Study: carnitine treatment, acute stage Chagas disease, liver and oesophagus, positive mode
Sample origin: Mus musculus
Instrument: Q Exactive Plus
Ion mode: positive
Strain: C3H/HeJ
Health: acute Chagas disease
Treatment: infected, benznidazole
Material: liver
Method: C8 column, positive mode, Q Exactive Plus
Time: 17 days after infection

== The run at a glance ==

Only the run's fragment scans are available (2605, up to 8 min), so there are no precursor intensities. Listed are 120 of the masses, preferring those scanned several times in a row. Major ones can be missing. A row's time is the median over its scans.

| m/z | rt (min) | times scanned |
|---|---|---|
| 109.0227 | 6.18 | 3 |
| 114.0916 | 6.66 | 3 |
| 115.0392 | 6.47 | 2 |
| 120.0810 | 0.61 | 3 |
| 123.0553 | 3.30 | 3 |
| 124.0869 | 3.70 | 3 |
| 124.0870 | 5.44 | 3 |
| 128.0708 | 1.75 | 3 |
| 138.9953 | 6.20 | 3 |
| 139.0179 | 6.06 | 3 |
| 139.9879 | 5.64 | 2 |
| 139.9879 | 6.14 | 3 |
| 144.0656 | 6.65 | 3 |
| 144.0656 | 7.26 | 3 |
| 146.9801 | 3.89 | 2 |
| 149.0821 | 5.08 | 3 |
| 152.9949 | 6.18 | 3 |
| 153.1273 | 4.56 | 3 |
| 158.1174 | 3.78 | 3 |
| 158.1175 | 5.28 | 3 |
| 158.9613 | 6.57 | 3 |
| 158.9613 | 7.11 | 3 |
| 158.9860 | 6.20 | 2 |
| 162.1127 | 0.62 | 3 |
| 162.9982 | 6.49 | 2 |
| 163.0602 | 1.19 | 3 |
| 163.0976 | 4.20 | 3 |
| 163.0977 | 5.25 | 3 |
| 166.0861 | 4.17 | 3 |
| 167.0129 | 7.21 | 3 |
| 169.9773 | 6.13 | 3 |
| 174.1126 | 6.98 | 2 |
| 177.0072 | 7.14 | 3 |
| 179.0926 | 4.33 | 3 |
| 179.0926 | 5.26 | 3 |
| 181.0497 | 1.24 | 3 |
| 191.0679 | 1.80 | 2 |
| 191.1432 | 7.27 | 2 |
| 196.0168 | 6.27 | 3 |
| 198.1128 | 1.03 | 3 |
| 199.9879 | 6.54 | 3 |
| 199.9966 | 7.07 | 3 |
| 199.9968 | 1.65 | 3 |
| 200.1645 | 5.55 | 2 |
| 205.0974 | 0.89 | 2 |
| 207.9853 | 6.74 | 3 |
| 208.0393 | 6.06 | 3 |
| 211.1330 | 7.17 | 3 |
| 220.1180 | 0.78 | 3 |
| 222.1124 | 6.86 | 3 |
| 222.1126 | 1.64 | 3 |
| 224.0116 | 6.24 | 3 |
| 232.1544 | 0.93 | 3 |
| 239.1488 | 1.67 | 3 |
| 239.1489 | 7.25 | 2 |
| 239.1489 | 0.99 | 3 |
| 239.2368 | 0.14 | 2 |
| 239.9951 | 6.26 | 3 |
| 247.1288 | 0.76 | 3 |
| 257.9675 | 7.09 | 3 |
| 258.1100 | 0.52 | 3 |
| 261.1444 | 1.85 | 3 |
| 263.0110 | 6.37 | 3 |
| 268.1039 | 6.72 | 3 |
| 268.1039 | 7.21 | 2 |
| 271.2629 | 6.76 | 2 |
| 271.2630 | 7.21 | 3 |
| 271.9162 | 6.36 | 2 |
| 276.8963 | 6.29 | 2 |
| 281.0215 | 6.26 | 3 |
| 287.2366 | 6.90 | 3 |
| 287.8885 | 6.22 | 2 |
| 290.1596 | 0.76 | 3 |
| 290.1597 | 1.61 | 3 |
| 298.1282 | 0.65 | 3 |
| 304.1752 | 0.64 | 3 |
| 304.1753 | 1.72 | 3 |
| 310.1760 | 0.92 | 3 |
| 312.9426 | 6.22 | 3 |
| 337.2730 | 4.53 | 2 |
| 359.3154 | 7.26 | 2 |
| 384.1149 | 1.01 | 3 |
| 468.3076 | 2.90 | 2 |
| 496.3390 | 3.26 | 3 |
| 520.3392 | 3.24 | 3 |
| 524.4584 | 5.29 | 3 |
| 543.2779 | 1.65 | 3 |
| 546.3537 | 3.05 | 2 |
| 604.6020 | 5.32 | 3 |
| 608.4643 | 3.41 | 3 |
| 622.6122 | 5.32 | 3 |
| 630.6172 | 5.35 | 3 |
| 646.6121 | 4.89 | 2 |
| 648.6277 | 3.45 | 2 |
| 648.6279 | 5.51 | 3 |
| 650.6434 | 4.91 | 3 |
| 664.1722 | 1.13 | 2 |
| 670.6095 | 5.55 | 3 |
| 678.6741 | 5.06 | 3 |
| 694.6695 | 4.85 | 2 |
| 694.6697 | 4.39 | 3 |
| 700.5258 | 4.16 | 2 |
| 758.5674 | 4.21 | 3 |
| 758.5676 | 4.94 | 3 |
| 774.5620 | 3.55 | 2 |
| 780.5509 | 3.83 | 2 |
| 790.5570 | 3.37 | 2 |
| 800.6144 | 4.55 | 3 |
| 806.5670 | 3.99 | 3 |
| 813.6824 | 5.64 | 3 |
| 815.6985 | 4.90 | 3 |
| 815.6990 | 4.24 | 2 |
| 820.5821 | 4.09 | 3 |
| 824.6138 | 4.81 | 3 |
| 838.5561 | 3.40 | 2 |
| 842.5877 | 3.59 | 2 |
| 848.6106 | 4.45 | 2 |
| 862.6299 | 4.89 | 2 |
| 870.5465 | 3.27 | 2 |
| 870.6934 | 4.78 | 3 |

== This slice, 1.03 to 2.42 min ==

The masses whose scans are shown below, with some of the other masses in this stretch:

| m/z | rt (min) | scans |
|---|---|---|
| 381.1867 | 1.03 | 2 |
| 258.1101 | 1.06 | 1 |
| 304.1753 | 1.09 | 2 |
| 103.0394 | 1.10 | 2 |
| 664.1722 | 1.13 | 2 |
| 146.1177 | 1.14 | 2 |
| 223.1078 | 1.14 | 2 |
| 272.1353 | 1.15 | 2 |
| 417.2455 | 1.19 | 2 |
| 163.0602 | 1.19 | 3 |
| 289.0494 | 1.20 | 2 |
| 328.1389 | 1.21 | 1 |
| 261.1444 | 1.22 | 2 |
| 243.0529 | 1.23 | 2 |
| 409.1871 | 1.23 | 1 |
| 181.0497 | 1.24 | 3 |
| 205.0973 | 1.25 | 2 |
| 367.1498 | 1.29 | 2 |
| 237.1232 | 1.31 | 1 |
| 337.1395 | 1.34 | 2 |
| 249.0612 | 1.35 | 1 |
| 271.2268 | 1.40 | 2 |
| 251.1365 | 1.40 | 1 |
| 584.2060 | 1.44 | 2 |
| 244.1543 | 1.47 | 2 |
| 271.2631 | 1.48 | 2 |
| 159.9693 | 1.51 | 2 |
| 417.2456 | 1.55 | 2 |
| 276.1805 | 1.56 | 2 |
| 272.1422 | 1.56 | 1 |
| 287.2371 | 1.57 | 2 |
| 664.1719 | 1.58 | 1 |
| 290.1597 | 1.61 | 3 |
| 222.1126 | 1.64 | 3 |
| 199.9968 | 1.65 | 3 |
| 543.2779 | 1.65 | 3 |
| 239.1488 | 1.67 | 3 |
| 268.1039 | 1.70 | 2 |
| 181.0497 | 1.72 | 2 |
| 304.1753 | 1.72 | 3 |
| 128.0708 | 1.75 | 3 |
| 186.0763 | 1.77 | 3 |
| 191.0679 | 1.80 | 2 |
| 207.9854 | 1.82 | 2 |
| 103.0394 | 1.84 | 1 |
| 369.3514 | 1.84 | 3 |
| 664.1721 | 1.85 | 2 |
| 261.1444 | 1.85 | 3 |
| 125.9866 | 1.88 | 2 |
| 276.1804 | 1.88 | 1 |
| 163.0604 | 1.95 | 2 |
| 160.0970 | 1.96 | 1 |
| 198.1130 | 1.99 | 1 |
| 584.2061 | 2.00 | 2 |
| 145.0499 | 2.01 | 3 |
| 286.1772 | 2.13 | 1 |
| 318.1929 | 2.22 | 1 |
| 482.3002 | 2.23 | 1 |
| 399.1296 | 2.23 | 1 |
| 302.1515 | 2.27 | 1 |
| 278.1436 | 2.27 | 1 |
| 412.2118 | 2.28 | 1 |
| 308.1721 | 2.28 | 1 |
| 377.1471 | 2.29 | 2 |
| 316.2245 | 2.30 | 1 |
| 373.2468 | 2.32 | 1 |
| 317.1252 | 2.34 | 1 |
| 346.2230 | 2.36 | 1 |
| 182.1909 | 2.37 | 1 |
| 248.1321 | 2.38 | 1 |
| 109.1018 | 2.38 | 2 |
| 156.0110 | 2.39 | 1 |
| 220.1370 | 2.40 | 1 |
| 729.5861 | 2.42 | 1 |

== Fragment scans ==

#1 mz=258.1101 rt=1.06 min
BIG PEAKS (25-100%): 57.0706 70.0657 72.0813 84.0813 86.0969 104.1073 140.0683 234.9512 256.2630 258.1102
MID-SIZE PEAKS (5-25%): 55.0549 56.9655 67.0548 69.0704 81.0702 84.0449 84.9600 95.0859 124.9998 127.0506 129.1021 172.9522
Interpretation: Ion formula C8H21NO6P+; adduct and structure open.
Peaks: 55.0549: C4H7+; 57.0706: C4H9+; 67.0548: C5H7+; 69.0704: C5H9+; 70.0657: C4H8N+; 72.0813: C4H10N+; 81.0702: C6H9+; 84.0449: C4H6NO+; 84.0813: C5H10N+; 86.0969: C5H12N+; 95.0859: C7H11+; 104.1073: C5H14NO+; 124.9998: C2H6O4P+; 258.1102: C8H21NO6P+ precursor

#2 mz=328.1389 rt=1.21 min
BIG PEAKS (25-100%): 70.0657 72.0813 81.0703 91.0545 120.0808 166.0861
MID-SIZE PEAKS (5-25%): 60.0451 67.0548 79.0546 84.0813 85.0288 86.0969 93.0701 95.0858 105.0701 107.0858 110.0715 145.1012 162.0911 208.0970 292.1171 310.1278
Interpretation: C15H22NO7+; most likely C15H21NO7 as [M+H]+. No structure assigned.
Structure candidates for C15H21NO7 [M+H]+, most likely first: O=CC(NC(Cc1ccccc1)C(=O)O)C(O)C(O)C(O)CO (0.22); O=C(O)C(Cc1ccccc1)NC1OC(CO)C(O)C(O)C1O (in silico) (0.08); something else (0.70)
Peaks: 60.0451: C2H6NO+; 67.0548: C5H7+; 70.0657: C4H8N+; 72.0813: C4H10N+; 79.0546: C6H7+; 81.0703: C6H9+; 84.0813: C5H10N+; 85.0288: C4H5O2+; 86.0969: C5H12N+; 91.0545: C7H7+; 93.0701: C7H9+; 95.0858: C7H11+; 105.0701: C8H9+; 107.0858: C8H11+; 120.0808: C8H10N+; 145.1012: C11H13+; 162.0911: C10H12NO+; 166.0861: C9H12NO2+; 208.0970: C11H14NO3+; 292.1171: C15H18NO5+ (loss of 2 H2O); 310.1278: C15H20NO6+ (loss of H2O)

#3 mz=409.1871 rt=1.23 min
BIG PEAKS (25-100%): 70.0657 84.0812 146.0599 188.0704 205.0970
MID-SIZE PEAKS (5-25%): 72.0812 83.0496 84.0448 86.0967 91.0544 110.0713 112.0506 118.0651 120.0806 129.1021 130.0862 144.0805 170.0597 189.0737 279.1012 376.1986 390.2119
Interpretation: Ion formula C22H25N4O4+; adduct and structure open.
Peaks: 70.0657: C4H8N+; 72.0812: C4H10N+; 83.0496: C5H7O+; 84.0448: C4H6NO+; 84.0812: C5H10N+; 86.0967: C5H12N+; 91.0544: C7H7+; 110.0713: C5H8N3+; 112.0506: C4H6N3O+; 118.0651: C8H8N+; 120.0806: C8H10N+; 129.1021: C6H13N2O+; 130.0862: C6H12NO2+; 144.0805: C10H10N+; 146.0599: C9H8NO+; 170.0597: C11H8NO+; 188.0704: C11H10NO2+; 205.0970: C11H13N2O2+; 279.1012: C18H15O3+

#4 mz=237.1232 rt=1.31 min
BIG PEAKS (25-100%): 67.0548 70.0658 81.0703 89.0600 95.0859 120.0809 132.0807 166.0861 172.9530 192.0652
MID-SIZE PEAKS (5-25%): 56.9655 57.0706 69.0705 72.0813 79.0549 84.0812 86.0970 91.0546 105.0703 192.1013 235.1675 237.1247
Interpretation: C12H17N2O3+; most likely C12H16N2O3 as [M+H]+. No structure assigned.
Structure candidates, most likely first: 3-phenyl-2-(prop-2-enoylamino)propanoic acid, C=CC(=O)NC(Cc1ccccc1)C(=O)O as [M+NH4]+ (0.06); beta-Ala-Phe, NCCC(=O)NC(Cc1ccccc1)C(=O)O as [M+H]+ (0.04); something else (0.90)
Peaks: 57.0706: C4H9+; 67.0548: C5H7+; 69.0705: C5H9+; 70.0658: C4H8N+; 72.0813: C4H10N+; 79.0549: C6H7+; 81.0703: C6H9+; 84.0812: C5H10N+; 86.0970: C5H12N+; 91.0546: C7H7+; 95.0859: C7H11+; 105.0703: C8H9+; 120.0809: C8H10N+; 132.0807: C9H10N+; 166.0861: C9H12NO2+ (loss of C3H5NO); 192.0652: C10H10NO3+ (loss of C2H7N); 192.1013: C11H14NO2+ (loss of CH3NO); 237.1247: C12H17N2O3+ precursor

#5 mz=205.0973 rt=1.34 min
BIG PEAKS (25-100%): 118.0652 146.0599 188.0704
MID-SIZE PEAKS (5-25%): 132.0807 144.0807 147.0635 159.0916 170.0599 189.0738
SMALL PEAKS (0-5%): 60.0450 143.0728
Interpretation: C11H12N2O2, seen as [M+H]+. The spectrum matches Tryptophan, O=C(O)C(N)Cc1c[nH]c2ccccc12 (MSI level 2). Could also be O=C(O)CNCc1c[nH]c2ccccc12. Class: Organoheterocyclic compounds > Indoles and derivatives.
Peaks: 118.0652: C8H8N+ (loss of C3H5NO2); 132.0807: C9H10N+ (loss of C2H3NO2); 144.0807: C10H10N+ (loss of CH3NO2); 146.0599: C9H8NO+ (loss of C2H5NO); 159.0916: C10H11N2+ (loss of CH2O2); 170.0599: C11H8NO+ (loss of H2O + NH3); 188.0704: C11H10NO2+ (loss of NH3)

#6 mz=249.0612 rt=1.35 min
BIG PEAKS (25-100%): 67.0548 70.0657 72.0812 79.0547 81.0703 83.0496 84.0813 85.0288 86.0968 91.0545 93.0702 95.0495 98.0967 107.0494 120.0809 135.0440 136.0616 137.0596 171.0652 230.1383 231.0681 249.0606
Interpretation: Low-mass fragments fit 85.0288 C4H5O2+, 83.0496 C5H7O+, 70.0657 C4H8N+. Possible markers: 70.0657 (proline immonium).

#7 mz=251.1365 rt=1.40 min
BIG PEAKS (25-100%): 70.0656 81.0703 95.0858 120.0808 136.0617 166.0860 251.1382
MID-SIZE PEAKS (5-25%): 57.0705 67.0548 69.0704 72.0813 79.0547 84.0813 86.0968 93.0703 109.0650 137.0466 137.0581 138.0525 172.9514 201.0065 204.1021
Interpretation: C11H20N2NaO3+; most likely C11H20N2O3 as [M+Na]+. No structure assigned. This ion alone may not settle the call.
Peaks: 57.0705: C4H9+; 67.0548: C5H7+; 69.0704: C5H9+; 70.0656: C4H8N+; 72.0813: C4H10N+; 79.0547: C6H7+; 81.0703: C6H9+; 84.0813: C5H10N+; 86.0968: C5H12N+; 93.0703: C7H9+; 95.0858: C7H11+; 109.0650: C7H9O+; 120.0808: C8H10N+; 137.0466: C7H7NO2+•; 137.0581: C6H10NaO2+; 138.0525: C5H9NNaO2+; 166.0860: C9H12NO2+; 251.1382: C11H20N2NaO3+ precursor

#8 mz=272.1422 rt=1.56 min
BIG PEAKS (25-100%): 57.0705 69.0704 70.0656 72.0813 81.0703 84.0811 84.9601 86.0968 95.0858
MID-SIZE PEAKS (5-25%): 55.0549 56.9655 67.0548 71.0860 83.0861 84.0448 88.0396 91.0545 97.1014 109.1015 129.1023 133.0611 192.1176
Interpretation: Low-mass fragments fit 109.1015 C8H13+, 97.1014 C7H13+, 95.0858 C7H11+, 91.0545 C7H7+, 88.0396 C3H6NO2+, 86.0968 C5H12N+, 84.0811 C5H10N+, 84.0448 C4H6NO+, 83.0861 C6H11+, 81.0703 C6H9+, 72.0813 C4H10N+, 71.0860 C5H11+, 70.0656 C4H8N+, 69.0704 C5H9+, 67.0548 C5H7+, 57.0705 C4H9+, 55.0549 C4H7+. Possible markers: 86.0968 (leucine or isoleucine immonium), 84.0811 (lysine or pipecolate immonium), 84.0448 (glutamate or glutamine fragment). Tentative formulas, best first: C12H22N3O2S+, score 0.40; C20H18N+, score 0.31.

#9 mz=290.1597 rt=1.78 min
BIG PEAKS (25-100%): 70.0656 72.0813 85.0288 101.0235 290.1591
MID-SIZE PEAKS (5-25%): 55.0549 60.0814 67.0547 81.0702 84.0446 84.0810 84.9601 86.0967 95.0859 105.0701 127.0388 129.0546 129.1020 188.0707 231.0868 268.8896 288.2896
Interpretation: Level 3: CAR 6:1;O2 | C13H23NO6 | [M+H]+.
Peaks: 55.0549: C4H7+; 60.0814: C3H10N+; 67.0547: C5H7+; 70.0656: C4H8N+; 72.0813: C4H10N+; 81.0702: C6H9+; 84.0446: C4H6NO+; 84.0810: C5H10N+; 85.0288: C4H5O2+; 86.0967: C5H12N+; 95.0859: C7H11+; 101.0235: C4H5O3+; 105.0701: C8H9+; 127.0388: C6H7O3+; 129.0546: C6H9O3+; 188.0707: C11H10NO2+; 231.0868: C10H15O6+ (loss of C3H9N); 290.1591: C13H24NO6+ precursor

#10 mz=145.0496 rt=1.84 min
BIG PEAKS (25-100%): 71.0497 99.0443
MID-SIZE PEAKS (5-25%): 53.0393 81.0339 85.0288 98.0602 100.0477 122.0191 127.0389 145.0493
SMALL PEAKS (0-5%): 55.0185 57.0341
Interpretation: Ion formula C6H9O4+; adduct and structure open.
Peaks: 53.0393: C4H5+ (loss of C2H4O4); 55.0185: C3H3O+ (loss of C3H6O3); 57.0341: C3H5O+ (loss of C3H4O3); 71.0497: C4H7O+ (loss of C2H2O3); 81.0339: C5H5O+ (loss of CH2O2 + H2O); 85.0288: C4H5O2+ (loss of C2H4O2); 99.0443: C5H7O2+ (loss of CH2O2); 127.0389: C6H7O3+ (loss of H2O); 145.0493: C6H9O4+ precursor

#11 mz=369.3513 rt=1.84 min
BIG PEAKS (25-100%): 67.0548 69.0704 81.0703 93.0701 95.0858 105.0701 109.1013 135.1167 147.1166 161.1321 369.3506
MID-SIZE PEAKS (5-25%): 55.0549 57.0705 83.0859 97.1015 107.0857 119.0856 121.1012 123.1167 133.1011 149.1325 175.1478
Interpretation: Precursor ion composition C27H45+; no structure assigned.
Peaks: 55.0549: C4H7+; 57.0705: C4H9+; 67.0548: C5H7+; 69.0704: C5H9+; 81.0703: C6H9+; 83.0859: C6H11+; 93.0701: C7H9+; 95.0858: C7H11+; 97.1015: C7H13+; 105.0701: C8H9+; 107.0857: C8H11+; 109.1013: C8H13+; 119.0856: C9H11+; 121.1012: C9H13+; 123.1167: C9H15+; 133.1011: C10H13+; 135.1167: C10H15+; 147.1166: C11H15+; 149.1325: C11H17+; 161.1321: C12H17+; 175.1478: C13H19+; 369.3506: C27H45+ precursor

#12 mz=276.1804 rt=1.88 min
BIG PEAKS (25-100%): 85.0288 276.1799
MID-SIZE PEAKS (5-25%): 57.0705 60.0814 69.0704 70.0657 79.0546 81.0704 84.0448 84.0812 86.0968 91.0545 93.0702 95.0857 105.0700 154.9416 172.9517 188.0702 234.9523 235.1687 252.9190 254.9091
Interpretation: [M+H]+ of CAR 6:0;O, C13H25NO5 (rule-based lipid annotation).
Peaks: 57.0705: C4H9+; 60.0814: C3H10N+; 69.0704: C5H9+; 70.0657: C4H8N+; 79.0546: C6H7+; 81.0704: C6H9+; 84.0448: C4H6NO+; 84.0812: C5H10N+; 85.0288: C4H5O2+; 86.0968: C5H12N+; 91.0545: C7H7+; 93.0702: C7H9+; 95.0857: C7H11+; 105.0700: C8H9+; 276.1799: C13H26NO5+ precursor

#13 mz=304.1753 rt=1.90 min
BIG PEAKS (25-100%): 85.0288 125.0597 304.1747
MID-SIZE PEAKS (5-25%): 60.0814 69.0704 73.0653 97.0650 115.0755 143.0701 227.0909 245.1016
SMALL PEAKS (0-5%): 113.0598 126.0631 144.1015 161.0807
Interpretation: [M+H]+ of CAR 7:1;O2, C14H25NO6 (rule-based lipid annotation). Only the carbons, unsaturation and extra oxygens of the chain are known.
Peaks: 60.0814: C3H10N+; 69.0704: C5H9+; 73.0653: C4H9O+; 85.0288: C4H5O2+; 97.0650: C6H9O+; 113.0598: C6H9O2+; 115.0755: C6H11O2+; 125.0597: C7H9O2+; 143.0701: C7H11O3+; 144.1015: C7H14NO2+; 161.0807: C7H13O4+; 227.0909: C11H15O5+; 245.1016: C11H17O6+ (loss of C3H9N); 304.1747: C14H26NO6+ precursor

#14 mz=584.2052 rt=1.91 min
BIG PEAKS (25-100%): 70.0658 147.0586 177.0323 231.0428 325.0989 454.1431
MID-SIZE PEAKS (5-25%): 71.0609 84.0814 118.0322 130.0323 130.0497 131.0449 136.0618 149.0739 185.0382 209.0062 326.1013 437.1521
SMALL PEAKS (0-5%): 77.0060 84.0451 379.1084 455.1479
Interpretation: C21H38N5O10S2+; most likely C21H37N5O10S2 as [M+H]+. No structure assigned.
Structure candidates for C21H37N5O10S2 [M+H]+, most likely first: CC(C)(CO)C(O)C(=O)NCCC(=O)NCCSSCC(NC(=O)CCC(N)C(=O)O)C(=O)NCC(=O)O (in silico) (0.23); something else (0.77)
Peaks: 70.0658: C4H8N+; 71.0609: C3H7N2+; 77.0060: C2H5OS+; 84.0451: C4H6NO+; 84.0814: C5H10N+; 118.0322: C4H8NOS+; 130.0323: C5H8NOS+; 130.0497: C5H8NO3+; 131.0449: C4H7N2O3+; 136.0618: C5H6N5+; 147.0586: C5H11N2OS+; 149.0739: C5H13N2OS+; 454.1431: C15H28N5O7S2+

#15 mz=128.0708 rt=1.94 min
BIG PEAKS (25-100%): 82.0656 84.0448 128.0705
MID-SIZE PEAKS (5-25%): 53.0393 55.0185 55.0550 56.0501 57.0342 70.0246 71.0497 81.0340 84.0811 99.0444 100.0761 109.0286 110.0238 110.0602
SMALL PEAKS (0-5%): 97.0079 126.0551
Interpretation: Ion formula C6H10NO2+; adduct and structure open.
Peaks: 53.0393: C4H5+ (loss of C2H5NO2); 55.0185: C3H3O+ (loss of C3H7NO); 55.0550: C4H7+ (loss of C2H3NO2); 56.0501: C3H6N+ (loss of C3H4O2); 57.0342: C3H5O+ (loss of C3H5NO); 71.0497: C4H7O+ (loss of C2H3NO); 81.0340: C5H5O+ (loss of CH5NO); 82.0656: C5H8N+ (loss of CH2O2); 84.0448: C4H6NO+ (loss of C2H4O); 84.0811: C5H10N+ (loss of CO2); 99.0444: C5H7O2+ (loss of CH3N); 100.0761: C5H10NO+ (loss of CO); 110.0602: C6H8NO+ (loss of H2O); 128.0705: C6H10NO2+ precursor

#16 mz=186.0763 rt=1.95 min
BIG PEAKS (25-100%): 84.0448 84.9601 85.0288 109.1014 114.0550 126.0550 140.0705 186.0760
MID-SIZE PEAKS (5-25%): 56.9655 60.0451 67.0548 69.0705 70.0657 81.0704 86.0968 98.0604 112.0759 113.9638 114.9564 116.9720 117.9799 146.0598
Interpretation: Ion formula probably C8H12NO4+.
Peaks: 60.0451: C2H6NO+; 67.0548: C5H7+; 69.0705: C5H9+; 70.0657: C4H8N+; 81.0704: C6H9+; 84.0448: C4H6NO+; 85.0288: C4H5O2+; 86.0968: C5H12N+ (loss of C3O4); 98.0604: C5H8NO+ (loss of C3H4O3); 112.0759: C6H10NO+ (loss of C2H2O3); 114.0550: C5H8NO2+ (loss of C3H4O2); 126.0550: C6H8NO2+ (loss of C2H4O2); 140.0705: C7H10NO2+ (loss of CH2O2); 186.0760: C8H12NO4+ precursor

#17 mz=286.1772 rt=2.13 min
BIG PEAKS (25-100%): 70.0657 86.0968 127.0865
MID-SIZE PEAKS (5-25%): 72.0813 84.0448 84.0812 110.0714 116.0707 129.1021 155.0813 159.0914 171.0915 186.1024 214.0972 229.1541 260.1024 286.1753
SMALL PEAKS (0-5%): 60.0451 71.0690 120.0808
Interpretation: C13H24N3O4+; most likely C13H23N3O4 as [M+H]+. No structure assigned.
Structure candidates for C13H23N3O4 [M+H]+, most likely first: Gly-Pro-Ile, CCC(C)C(NC(=O)C1CCCN1C(=O)CN)C(=O)O (0.15); Gly-Pro-Leu, CC(C)CC(NC(=O)C1CCCN1C(=O)CN)C(=O)O (0.10); something else (0.75)
Peaks: 60.0451: C2H6NO+; 70.0657: C4H8N+; 72.0813: C4H10N+; 84.0448: C4H6NO+; 84.0812: C5H10N+; 86.0968: C5H12N+; 110.0714: C5H8N3+; 116.0707: C5H10NO2+; 120.0808: C8H10N+; 127.0865: C6H11N2O+; 129.1021: C6H13N2O+; 155.0813: C7H11N2O2+; 159.0914: C10H11N2+; 171.0915: C11H11N2+; 186.1024: C11H12N3+; 229.1541: C11H21N2O3+ (loss of C2H3NO); 286.1753: C13H24N3O4+ precursor

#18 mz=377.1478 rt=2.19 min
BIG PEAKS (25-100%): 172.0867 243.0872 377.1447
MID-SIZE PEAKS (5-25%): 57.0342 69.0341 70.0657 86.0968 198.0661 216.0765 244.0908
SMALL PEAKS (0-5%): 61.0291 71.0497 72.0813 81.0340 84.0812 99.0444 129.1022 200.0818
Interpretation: [M+H]+ of C17H20N4O6, probably Riboflavin, Cc1cc2nc3c(=O)[nH]c(=O)nc-3n(CC(O)C(O)C(O)CO)c2cc1C. Class: Pteridines and derivatives.
Structure candidates for C17H20N4O6 [M+H]+, most likely first: Riboflavin, Cc1cc2nc3c(=O)[nH]c(=O)nc-3n(CC(O)C(O)C(O)CO)c2cc1C (0.90); something else (0.10)
Peaks: 57.0342: C3H5O+; 61.0291: C2H5O2+; 69.0341: C4H5O+; 70.0657: C4H8N+; 71.0497: C4H7O+; 72.0813: C4H10N+; 81.0340: C5H5O+; 84.0812: C5H10N+; 86.0968: C5H12N+; 99.0444: C5H7O2+; 129.1022: C6H13N2O+; 172.0867: C10H10N3+; 198.0661: C11H8N3O+; 200.0818: C11H10N3O+; 216.0765: C11H10N3O2+; 377.1447: C17H21N4O6+ precursor

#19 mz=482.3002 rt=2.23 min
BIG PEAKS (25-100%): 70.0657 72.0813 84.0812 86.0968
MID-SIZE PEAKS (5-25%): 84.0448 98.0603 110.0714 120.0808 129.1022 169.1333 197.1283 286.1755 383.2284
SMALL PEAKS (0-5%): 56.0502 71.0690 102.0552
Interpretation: C23H40N5O6+; most likely C23H39N5O6 as [M+H]+. No structure assigned.
Structure candidates for C23H39N5O6 [M+H]+, most likely first: CC(NC(=O)C(NC(=O)C1CCCN1C(=O)C1CCCN1C(=O)C(N)C(C)C)C(C)C)C(=O)O (in silico) (0.17); something else (0.83)
Peaks: 56.0502: C3H6N+; 70.0657: C4H8N+; 72.0813: C4H10N+; 84.0448: C4H6NO+; 84.0812: C5H10N+; 86.0968: C5H12N+; 98.0603: C5H8NO+; 102.0552: C4H8NO2+; 110.0714: C5H8N3+; 120.0808: C8H10N+; 129.1022: C6H13N2O+; 169.1333: C9H17N2O+; 197.1283: C10H17N2O2+; 286.1755: C13H24N3O4+; 383.2284: C18H31N4O5+ (loss of C5H9NO)

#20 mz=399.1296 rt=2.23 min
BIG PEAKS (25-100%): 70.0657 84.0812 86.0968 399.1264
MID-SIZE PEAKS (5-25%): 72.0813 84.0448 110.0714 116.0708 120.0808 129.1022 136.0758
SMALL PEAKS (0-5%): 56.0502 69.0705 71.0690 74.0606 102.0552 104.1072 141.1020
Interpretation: Elutes with scan 18, and the two masses fit one molecule, C17H20N4O6, as [M+H]+ there and [M+Na]+ here. [M+Na]+ of C17H20N4O6, probably Riboflavin, Cc1cc2nc3c(=O)[nH]c(=O)nc-3n(CC(O)C(O)C(O)CO)c2cc1C.
Structure candidates for C17H20N4O6 [M+Na]+, most likely first: Riboflavin, Cc1cc2nc3c(=O)[nH]c(=O)nc-3n(CC(O)C(O)C(O)CO)c2cc1C (0.74); something else (0.26)
Peaks: 56.0502: C3H6N+; 69.0705: C5H9+; 70.0657: C4H8N+; 72.0813: C4H10N+; 74.0606: C3H8NO+; 84.0448: C4H6NO+; 84.0812: C5H10N+; 86.0968: C5H12N+; 102.0552: C4H8NO2+; 104.1072: C5H14NO+; 110.0714: C5H8N3+; 116.0708: C5H10NO2+; 120.0808: C8H10N+; 129.1022: C6H13N2O+; 136.0758: C8H10NO+; 141.1020: C7H13N2O+; 399.1264: C17H20N4NaO6+ precursor

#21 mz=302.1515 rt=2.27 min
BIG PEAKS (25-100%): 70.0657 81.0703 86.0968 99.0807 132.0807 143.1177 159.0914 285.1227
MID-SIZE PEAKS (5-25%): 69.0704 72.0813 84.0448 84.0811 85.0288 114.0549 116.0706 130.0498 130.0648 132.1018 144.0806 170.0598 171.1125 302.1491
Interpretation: Low-mass fragments fit 159.0914 C10H11N2+, 144.0806 C10H10N+, 132.0807 C9H10N+, 130.0648 C9H8N+, 130.0498 C5H8NO3+, 116.0706 C5H10NO2+, 114.0549 C5H8NO2+, 99.0807 C6H11O+, 86.0968 C5H12N+, 85.0288 C4H5O2+, 84.0811 C5H10N+, 84.0448 C4H6NO+, 81.0703 C6H9+, 72.0813 C4H10N+, 70.0657 C4H8N+, 69.0704 C5H9+. Possible markers: 159.0914 (tryptophan immonium), 86.0968 (leucine or isoleucine immonium), 70.0657 (proline immonium). Tentative formulas, best first: C13H24N3O3S+, score 0.44.

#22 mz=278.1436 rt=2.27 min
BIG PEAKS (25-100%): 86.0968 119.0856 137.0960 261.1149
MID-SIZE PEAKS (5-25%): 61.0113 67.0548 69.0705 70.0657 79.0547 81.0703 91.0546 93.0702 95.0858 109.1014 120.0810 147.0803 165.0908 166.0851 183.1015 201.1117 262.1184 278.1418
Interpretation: Ion formula probably C12H24NO4S+.
Peaks: 61.0113: C2H5S+; 67.0548: C5H7+; 69.0705: C5H9+; 79.0547: C6H7+; 81.0703: C6H9+; 91.0546: C7H7+; 93.0702: C7H9+; 95.0858: C7H11+; 109.1014: C8H13+; 119.0856: C9H11+; 137.0960: C9H13O+; 147.0803: C10H11O+; 165.0908: C10H13O2+; 183.1015: C10H15O3+; 201.1117: C10H17O4+ (loss of C2H7NS); 261.1149: C12H21O4S+ (loss of NH3); 278.1418: C12H24NO4S+ precursor

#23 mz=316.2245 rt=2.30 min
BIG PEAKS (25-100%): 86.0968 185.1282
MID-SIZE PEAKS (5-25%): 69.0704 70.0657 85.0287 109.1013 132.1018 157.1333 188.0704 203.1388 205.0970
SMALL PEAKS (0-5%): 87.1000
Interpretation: C15H30N3O4+; most likely C15H29N3O4 as [M+H]+. No structure assigned.
Peaks: 69.0704: C5H9+; 70.0657: C4H8N+; 85.0287: C4H5O2+; 86.0968: C5H12N+; 109.1013: C8H13+; 132.1018: C6H14NO2+; 157.1333: C8H17N2O+; 185.1282: C9H17N2O2+; 203.1388: C9H19N2O3+

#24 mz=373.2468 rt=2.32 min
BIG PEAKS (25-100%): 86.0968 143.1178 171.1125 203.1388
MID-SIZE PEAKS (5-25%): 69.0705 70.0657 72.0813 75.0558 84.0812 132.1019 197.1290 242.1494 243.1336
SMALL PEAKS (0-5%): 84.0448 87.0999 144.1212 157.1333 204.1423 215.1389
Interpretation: C17H33N4O5+; most likely C17H32N4O5 as [M+H]+. No structure assigned.
Peaks: 69.0705: C5H9+; 70.0657: C4H8N+; 72.0813: C4H10N+; 75.0558: C2H7N2O+; 84.0448: C4H6NO+; 84.0812: C5H10N+; 86.0968: C5H12N+; 132.1019: C6H14NO2+; 143.1178: C7H15N2O+; 157.1333: C8H17N2O+; 171.1125: C8H15N2O2+; 197.1290: C10H17N2O2+; 203.1388: C9H19N2O3+; 215.1389: C10H19N2O3+; 242.1494: C11H20N3O3+; 243.1336: C11H19N2O4+

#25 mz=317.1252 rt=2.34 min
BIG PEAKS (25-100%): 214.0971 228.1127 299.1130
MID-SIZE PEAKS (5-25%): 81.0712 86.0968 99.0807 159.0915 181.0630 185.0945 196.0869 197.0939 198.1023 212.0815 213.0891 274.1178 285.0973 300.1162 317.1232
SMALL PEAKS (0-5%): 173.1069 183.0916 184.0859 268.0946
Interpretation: C15H17N4O4+; most likely C15H16N4O4 as [M+H]+. No structure assigned. Class: Pteridines and derivatives.
Peaks: 86.0968: C5H12N+; 99.0807: C6H11O+; 159.0915: C10H11N2+; 173.1069: C11H13N2+; 183.0916: C12H11N2+; 196.0869: C12H10N3+; 198.1023: C12H12N3+; 212.0815: C12H10N3O+; 214.0971: C12H12N3O+; 228.1127: C13H14N3O+ (loss of C2H3NO3); 274.1178: C14H16N3O3+ (loss of HNCO); 285.0973: C14H13N4O3+ (loss of CH4O); 299.1130: C15H15N4O3+ (loss of H2O); 317.1232: C15H17N4O4+ precursor

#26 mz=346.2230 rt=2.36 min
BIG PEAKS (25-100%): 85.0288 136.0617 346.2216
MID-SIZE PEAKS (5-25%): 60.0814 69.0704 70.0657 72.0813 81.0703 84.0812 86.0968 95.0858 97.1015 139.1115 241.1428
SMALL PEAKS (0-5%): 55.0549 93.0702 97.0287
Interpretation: Fragments are those of a acylcarnitine. Mass fits CAR 10:1;O2, C17H31NO6, as [M+H]+. The places of the oxygens and of any double bond are not determined.
Peaks: 55.0549: C4H7+; 60.0814: C3H10N+; 69.0704: C5H9+; 70.0657: C4H8N+; 72.0813: C4H10N+; 81.0703: C6H9+; 84.0812: C5H10N+; 85.0288: C4H5O2+; 86.0968: C5H12N+; 93.0702: C7H9+; 95.0858: C7H11+; 97.0287: C5H5O2+; 97.1015: C7H13+; 136.0617: C4H10NO4+; 139.1115: C9H15O+; 241.1428: C13H21O4+; 346.2216: C17H32NO6+ precursor

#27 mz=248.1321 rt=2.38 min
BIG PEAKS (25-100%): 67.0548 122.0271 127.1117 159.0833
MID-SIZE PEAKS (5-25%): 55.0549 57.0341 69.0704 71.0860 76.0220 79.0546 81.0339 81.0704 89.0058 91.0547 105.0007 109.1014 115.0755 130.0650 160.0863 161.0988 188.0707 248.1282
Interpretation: C11H22NO3S+; most likely C11H21NO3S as [M+H]+. No structure assigned. Class: Carboxylic acids and derivatives.
Structure candidates for C11H21NO3S [M+H]+, most likely first: CCCCCC(=O)CCSCC(N)C(=O)O (in silico) (0.16); something else (0.84)
Peaks: 55.0549: C4H7+; 57.0341: C3H5O+; 67.0548: C5H7+; 69.0704: C5H9+; 71.0860: C5H11+; 76.0220: C2H6NS+; 79.0546: C6H7+; 81.0339: C5H5O+; 81.0704: C6H9+; 89.0058: C3H5OS+; 91.0547: C7H7+; 105.0007: C3H5O2S+; 109.1014: C8H13+; 115.0755: C6H11O2+; 122.0271: C3H8NO2S+; 127.1117: C8H15O+; 130.0650: C9H8N+; 159.0833: C8H15OS+ (loss of C3H7NO2); 161.0988: C8H17OS+ (loss of C3H5NO2)

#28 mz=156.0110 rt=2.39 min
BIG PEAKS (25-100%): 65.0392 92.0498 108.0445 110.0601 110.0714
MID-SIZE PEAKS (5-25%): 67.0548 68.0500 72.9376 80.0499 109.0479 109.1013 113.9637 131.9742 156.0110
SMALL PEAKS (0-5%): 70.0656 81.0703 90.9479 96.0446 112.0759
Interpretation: [M+H-H2O]+ of C6H7NO3S: Sulfanilic acid, Nc1ccc(S(=O)(=O)O)cc1. Class: Benzene and substituted derivatives.
Structure candidates for C6H7NO3S [M+H-H2O]+, most likely first: Sulfanilic acid, Nc1ccc(S(=O)(=O)O)cc1 (0.94); something else (0.06)
Peaks: 65.0392: C5H5+ (loss of CHNO2S); 68.0500: C4H6N+ (loss of C2O2S); 80.0499: C5H6N+ (loss of CO2S); 92.0498: C6H6N+ (loss of O2S); 96.0446: C5H6NO+ (loss of COS); 108.0445: C6H6NO+ (loss of OS); 113.9637: C3NO2S+ (loss of C3H6); 156.0110: C6H6NO2S+ precursor

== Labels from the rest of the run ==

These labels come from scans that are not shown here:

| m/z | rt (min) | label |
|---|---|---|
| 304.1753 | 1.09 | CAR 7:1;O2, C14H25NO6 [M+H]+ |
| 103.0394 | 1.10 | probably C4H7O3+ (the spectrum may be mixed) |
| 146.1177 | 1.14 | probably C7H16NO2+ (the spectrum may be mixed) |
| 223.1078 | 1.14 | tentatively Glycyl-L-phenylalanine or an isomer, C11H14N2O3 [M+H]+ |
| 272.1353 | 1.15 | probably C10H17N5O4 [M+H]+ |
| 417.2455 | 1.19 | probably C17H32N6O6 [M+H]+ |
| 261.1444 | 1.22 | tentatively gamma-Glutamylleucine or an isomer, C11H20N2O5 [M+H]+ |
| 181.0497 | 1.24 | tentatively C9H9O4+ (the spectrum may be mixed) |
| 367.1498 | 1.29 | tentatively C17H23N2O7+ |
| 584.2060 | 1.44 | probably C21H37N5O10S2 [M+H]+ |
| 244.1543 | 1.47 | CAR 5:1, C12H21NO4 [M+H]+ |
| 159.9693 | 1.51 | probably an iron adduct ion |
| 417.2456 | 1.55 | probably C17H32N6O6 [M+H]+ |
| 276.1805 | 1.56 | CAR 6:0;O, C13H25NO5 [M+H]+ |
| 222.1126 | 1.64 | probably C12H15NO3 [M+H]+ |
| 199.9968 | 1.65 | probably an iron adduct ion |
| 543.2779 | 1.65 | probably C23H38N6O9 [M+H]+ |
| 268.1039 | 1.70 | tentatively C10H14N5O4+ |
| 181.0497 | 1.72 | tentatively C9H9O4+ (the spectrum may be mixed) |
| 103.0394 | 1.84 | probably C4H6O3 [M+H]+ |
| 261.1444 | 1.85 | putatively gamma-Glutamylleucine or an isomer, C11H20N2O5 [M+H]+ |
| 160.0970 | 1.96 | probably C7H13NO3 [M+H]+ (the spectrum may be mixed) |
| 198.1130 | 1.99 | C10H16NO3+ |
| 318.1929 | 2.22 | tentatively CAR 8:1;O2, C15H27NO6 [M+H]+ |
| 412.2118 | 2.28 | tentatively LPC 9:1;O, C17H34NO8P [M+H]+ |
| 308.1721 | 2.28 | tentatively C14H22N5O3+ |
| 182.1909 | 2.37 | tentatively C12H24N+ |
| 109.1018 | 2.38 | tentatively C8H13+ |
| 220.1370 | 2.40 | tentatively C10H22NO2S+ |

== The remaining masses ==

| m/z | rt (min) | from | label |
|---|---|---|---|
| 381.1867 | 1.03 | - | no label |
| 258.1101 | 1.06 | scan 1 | C8H21NO6P+ |
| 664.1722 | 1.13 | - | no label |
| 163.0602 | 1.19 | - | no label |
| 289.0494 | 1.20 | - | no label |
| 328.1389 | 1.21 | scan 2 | probably C15H21NO7 [M+H]+ |
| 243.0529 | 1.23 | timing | probably [M+K]+ of the molecule that gives 205.0973 (putatively Tryptophan or an isomer) |
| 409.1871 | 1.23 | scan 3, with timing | probably [2M+H]+ of the molecule that gives 205.0973 (putatively Tryptophan or an isomer) |
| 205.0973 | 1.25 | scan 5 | putatively Tryptophan or an isomer, C11H12N2O2 [M+H]+ |
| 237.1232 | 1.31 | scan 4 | probably C12H16N2O3 [M+H]+ |
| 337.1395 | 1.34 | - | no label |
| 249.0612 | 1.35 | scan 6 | no label |
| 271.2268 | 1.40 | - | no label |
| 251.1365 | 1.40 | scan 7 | probably C11H20N2O3 [M+Na]+ |
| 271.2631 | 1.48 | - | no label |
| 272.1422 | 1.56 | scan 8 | no label |
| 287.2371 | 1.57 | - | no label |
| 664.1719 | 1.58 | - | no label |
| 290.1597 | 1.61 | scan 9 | CAR 6:1;O2, C13H23NO6 [M+H]+ |
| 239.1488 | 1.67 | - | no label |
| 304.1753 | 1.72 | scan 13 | CAR 7:1;O2, C14H25NO6 [M+H]+ |
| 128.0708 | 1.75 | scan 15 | C6H10NO2+ |
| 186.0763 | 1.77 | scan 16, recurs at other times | tentatively C8H12NO4+ (perhaps background, or a peak's tail) |
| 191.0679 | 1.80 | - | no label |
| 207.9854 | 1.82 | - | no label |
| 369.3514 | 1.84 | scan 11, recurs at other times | C27H45+ (perhaps background, or a peak's tail) |
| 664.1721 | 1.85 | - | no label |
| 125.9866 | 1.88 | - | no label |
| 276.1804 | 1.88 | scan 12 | CAR 6:0;O, C13H25NO5 [M+H]+ |
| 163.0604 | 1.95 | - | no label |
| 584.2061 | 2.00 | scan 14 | probably C21H37N5O10S2 [M+H]+ |
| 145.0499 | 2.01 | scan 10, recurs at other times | C6H9O4+ (perhaps background, or a peak's tail) |
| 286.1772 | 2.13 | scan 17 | probably C13H23N3O4 [M+H]+ |
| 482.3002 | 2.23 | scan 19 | probably C23H39N5O6 [M+H]+ |
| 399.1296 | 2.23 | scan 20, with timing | probably [M+Na]+ of the molecule that gives 377.1471 (likely Riboflavin) |
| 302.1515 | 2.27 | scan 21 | no label |
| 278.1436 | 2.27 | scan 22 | tentatively C12H24NO4S+ |
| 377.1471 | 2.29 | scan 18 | likely Riboflavin, C17H20N4O6 [M+H]+ |
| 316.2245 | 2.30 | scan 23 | probably C15H29N3O4 [M+H]+ |
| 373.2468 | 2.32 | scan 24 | probably C17H32N4O5 [M+H]+ |
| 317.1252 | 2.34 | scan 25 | probably C15H16N4O4 [M+H]+ |
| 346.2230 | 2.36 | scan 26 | CAR 10:1;O2, C17H31NO6 [M+H]+ |
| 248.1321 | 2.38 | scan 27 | probably C11H21NO3S [M+H]+ |
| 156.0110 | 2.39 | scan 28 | Sulfanilic acid, C6H7NO3S [M+H-H2O]+, usually a lab contaminant |
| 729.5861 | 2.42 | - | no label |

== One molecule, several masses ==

- At 1.25 min, 3 masses probably come from one molecule, putatively Tryptophan or an isomer (C11H12N2O2): 205.0973 [M+H]+, 243.0529 [M+K]+ and 409.1871 [2M+H]+.
- At 2.29 min, 2 masses probably come from one molecule, likely Riboflavin (C17H20N4O6): 377.1471 [M+H]+ and 399.1296 [M+Na]+.